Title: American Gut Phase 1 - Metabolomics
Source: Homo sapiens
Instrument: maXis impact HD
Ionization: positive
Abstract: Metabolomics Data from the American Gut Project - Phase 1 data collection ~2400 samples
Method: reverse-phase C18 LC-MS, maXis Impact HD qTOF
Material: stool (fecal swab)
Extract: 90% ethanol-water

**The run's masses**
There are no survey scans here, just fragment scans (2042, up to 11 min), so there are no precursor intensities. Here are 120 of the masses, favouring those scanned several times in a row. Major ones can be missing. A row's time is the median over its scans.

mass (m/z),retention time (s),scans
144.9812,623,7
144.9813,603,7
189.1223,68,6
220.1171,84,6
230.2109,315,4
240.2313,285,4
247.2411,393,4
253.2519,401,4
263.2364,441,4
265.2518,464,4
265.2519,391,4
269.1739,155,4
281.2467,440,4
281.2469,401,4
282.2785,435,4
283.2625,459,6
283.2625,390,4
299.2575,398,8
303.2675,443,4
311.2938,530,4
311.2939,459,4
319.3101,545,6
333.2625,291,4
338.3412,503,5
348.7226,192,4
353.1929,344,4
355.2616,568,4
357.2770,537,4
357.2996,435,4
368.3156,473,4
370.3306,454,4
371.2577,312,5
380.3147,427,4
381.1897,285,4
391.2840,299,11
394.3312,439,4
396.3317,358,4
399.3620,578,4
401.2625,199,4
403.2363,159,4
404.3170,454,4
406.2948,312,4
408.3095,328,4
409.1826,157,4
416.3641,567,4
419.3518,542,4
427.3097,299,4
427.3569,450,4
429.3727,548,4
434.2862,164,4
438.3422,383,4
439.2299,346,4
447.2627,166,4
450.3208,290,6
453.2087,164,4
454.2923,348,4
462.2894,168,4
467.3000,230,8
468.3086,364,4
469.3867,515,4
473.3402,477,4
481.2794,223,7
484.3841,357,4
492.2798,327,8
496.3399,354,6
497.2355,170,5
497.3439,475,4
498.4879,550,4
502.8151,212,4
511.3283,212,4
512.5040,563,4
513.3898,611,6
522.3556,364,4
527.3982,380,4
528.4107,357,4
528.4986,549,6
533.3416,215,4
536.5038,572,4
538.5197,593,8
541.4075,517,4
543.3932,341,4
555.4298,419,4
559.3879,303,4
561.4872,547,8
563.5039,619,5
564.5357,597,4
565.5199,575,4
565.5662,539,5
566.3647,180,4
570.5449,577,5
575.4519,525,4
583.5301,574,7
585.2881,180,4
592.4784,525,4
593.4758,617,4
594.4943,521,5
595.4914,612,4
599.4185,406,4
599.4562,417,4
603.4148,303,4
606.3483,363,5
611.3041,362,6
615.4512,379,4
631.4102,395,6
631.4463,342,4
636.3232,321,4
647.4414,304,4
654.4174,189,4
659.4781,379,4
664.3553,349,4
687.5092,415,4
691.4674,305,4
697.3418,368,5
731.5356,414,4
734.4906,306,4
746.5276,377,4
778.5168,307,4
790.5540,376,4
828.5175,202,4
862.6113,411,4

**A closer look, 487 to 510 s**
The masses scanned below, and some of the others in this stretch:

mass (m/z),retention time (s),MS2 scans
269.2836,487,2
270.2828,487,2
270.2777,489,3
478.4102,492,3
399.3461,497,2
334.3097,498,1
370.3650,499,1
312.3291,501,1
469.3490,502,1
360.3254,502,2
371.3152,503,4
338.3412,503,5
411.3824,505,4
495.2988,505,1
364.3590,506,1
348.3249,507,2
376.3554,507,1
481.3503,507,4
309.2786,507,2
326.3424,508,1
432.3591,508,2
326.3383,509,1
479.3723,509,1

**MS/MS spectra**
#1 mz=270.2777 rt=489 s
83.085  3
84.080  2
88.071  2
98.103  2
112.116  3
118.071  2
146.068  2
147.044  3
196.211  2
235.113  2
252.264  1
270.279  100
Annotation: Composition C17H36NO+; not identified further. A better scan would help confirm this.

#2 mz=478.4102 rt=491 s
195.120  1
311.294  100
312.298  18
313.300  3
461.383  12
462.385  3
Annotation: Composition C26H56NO6+; not identified further. Some main peaks are unassigned, so the spectrum may be mixed.

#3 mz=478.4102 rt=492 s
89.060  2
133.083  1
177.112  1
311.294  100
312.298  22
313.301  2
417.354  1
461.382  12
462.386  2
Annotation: Composition C26H56NO6+; not identified further. Some main peaks are unassigned, so the spectrum may be mixed.

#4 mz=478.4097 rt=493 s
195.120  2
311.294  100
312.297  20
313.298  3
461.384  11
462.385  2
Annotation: Composition C26H56NO6+; not identified further. Some main peaks are unassigned, so the spectrum may be mixed.

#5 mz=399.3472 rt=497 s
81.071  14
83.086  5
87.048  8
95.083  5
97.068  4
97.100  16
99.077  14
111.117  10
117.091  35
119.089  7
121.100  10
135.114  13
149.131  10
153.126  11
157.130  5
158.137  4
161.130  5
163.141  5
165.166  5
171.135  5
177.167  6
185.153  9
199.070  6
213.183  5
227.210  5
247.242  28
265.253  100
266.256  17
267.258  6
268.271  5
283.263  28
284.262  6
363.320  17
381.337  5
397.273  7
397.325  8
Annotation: Composition C24H47O4+; not identified further. A better scan would help confirm this.

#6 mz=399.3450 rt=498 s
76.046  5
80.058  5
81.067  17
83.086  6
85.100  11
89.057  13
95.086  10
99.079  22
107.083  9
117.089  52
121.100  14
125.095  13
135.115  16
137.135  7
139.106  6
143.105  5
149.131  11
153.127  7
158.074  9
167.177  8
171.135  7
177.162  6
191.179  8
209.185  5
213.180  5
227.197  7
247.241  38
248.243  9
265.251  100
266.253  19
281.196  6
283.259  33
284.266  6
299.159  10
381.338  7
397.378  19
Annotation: Composition C24H47O4+; not identified further. A better scan would help confirm this. Some main peaks are unassigned, so the spectrum may be mixed.

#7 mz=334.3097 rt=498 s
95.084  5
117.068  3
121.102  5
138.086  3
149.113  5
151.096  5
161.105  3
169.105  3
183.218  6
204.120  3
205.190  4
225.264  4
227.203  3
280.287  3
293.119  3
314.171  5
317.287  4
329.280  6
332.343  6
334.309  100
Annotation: Tentative composition C22H40NO+. A better scan would help confirm this.

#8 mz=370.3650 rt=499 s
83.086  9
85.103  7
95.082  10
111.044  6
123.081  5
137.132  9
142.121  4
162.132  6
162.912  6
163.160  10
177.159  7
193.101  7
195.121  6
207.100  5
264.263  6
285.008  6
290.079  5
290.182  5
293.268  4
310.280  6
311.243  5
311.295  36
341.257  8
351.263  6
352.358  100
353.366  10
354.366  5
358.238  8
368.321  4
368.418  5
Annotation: Tentative composition C23H48NO2+. A better scan would help confirm this.

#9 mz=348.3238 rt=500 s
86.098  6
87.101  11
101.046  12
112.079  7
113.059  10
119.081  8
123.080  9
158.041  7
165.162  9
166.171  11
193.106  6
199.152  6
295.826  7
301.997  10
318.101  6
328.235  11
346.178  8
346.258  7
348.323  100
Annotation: Tentative composition C23H42NO+. A better scan would help confirm this.

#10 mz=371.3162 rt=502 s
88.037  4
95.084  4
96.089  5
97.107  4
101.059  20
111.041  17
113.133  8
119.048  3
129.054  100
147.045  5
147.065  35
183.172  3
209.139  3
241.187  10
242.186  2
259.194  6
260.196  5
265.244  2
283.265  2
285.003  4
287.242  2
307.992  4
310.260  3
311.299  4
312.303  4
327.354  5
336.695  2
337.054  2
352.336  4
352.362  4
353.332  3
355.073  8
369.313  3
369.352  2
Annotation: Composition C22H43O4+; not identified further. A better scan would help confirm this.
Peak formulas, by exact mass:
  101.059 C5H9O2+
  129.054 C6H9O3+
  147.065 C6H11O4+

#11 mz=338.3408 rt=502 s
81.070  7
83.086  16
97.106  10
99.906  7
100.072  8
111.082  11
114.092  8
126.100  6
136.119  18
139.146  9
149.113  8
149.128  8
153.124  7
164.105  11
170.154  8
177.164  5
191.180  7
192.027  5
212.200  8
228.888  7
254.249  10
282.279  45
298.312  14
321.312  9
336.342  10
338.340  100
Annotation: Tentative composition C22H44NO+.

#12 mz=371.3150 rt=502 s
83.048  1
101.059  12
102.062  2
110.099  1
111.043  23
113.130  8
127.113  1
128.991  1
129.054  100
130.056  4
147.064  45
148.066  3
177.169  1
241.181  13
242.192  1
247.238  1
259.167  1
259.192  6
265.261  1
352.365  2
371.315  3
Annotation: [M+H]+ of C22H42O4, probably Di(2-ethylhexyl) adipate, CCCCC(CC)COC(=O)CCCCC(=O)OCC(CC)CCCC.
Peak formulas, by exact mass:
  101.059 C5H9O2+
  111.043 C6H7O2+
  129.054 C6H9O3+
  147.064 C6H11O4+
  371.315 C22H43O4+ precursor
Chance of each structure for C22H42O4 [M+H]+:
  Di(2-ethylhexyl) adipate, CCCCC(CC)COC(=O)CCCCC(=O)OCC(CC)CCCC, p=0.71
  bis(2,2,4-trimethylpentyl) hexanedioate, CC(C)CC(C)(C)COC(=O)CCCCC(=O)OCC(C)(C)CC(C)C, p=0.05
  Dioctyl adipate, CCCCCCCCOC(=O)CCCCC(=O)OCCCCCCCC, p=0.04
  something else, p=0.20

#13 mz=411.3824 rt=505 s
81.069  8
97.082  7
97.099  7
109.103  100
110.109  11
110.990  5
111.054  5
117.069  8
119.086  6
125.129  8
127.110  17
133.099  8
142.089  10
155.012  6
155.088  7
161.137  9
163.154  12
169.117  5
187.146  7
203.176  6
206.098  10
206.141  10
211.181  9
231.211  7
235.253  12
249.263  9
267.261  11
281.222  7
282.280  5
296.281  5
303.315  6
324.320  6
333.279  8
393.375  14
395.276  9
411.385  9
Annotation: Tentative composition C26H51O3+.

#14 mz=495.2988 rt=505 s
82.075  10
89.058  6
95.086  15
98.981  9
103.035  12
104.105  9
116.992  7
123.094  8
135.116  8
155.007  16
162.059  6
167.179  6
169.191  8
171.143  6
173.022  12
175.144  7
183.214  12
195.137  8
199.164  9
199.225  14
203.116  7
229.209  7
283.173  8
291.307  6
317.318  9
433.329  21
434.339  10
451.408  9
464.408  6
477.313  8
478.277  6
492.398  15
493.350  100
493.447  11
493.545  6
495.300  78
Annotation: Composition C29H45NaO3P+; not identified further. This ion alone may not settle the call.

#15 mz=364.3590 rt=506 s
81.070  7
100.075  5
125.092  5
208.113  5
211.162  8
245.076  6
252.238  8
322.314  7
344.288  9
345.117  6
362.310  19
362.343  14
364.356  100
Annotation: Tentative composition C24H46NO+. A better scan would help confirm this.

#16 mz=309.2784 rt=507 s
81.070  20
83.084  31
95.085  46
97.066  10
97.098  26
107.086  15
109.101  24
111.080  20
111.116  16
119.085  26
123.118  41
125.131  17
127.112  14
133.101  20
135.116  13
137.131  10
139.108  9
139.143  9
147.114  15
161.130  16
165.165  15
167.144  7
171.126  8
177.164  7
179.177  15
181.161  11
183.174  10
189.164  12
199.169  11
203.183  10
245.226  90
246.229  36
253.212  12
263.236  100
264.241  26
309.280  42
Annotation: Ion C20H37O2+, likely [M+H]+ of C20H36O2; structure open.
Peak formulas, by exact mass:
  81.070 C6H9+
  83.084 C6H11+
  95.085 C7H11+
  107.086 C8H11+
  109.101 C8H13+
  111.080 C7H11O+
  111.116 C8H15+
  119.085 C9H11+
  125.131 C9H17+
  127.112 C8H15O+
  133.101 C10H13+
  135.116 C10H15+
  137.131 C10H17+
  179.177 C13H23+
  183.174 C12H23O+
  245.226 C18H29+
  263.236 C18H31O+ loss of C2H6O
  309.280 C20H37O2+ precursor

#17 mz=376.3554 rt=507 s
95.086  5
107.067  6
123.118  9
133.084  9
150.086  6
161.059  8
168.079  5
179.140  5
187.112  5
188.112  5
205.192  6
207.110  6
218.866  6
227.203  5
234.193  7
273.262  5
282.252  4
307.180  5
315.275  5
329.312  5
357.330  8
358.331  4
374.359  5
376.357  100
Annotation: Tentative composition C25H46NO+. A better scan would help confirm this.

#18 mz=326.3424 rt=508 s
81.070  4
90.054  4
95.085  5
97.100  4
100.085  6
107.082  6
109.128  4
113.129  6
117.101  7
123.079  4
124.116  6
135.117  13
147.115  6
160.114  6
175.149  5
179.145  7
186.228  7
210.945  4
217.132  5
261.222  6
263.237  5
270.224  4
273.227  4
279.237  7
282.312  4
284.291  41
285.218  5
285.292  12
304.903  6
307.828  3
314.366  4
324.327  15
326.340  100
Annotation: Composition C21H44NO+; not identified further. A better scan would help confirm this.

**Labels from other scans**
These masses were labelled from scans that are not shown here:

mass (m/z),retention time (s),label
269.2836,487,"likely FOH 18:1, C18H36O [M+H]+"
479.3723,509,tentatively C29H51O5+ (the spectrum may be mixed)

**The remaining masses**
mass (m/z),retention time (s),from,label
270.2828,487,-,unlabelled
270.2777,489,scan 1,probably C17H36NO+
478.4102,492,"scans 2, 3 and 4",probably C26H56NO6+ (the spectrum may be mixed)
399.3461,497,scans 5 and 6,probably C24H47O4+
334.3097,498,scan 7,tentatively C22H40NO+
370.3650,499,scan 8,tentatively C23H48NO2+
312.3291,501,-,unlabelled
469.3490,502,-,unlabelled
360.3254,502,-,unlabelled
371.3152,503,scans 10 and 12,"likely Di(2-ethylhexyl) adipate, C22H42O4 [M+H]+, usually a lab contaminant"
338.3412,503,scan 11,tentatively C22H44NO+
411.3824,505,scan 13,tentatively C26H51O3+
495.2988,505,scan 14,probably C29H45NaO3P+
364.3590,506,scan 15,tentatively C24H46NO+
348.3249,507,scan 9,tentatively C23H42NO+
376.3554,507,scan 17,tentatively C25H46NO+
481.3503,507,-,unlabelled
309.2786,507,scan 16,probably C20H36O2 [M+H]+
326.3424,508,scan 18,probably C21H44NO+
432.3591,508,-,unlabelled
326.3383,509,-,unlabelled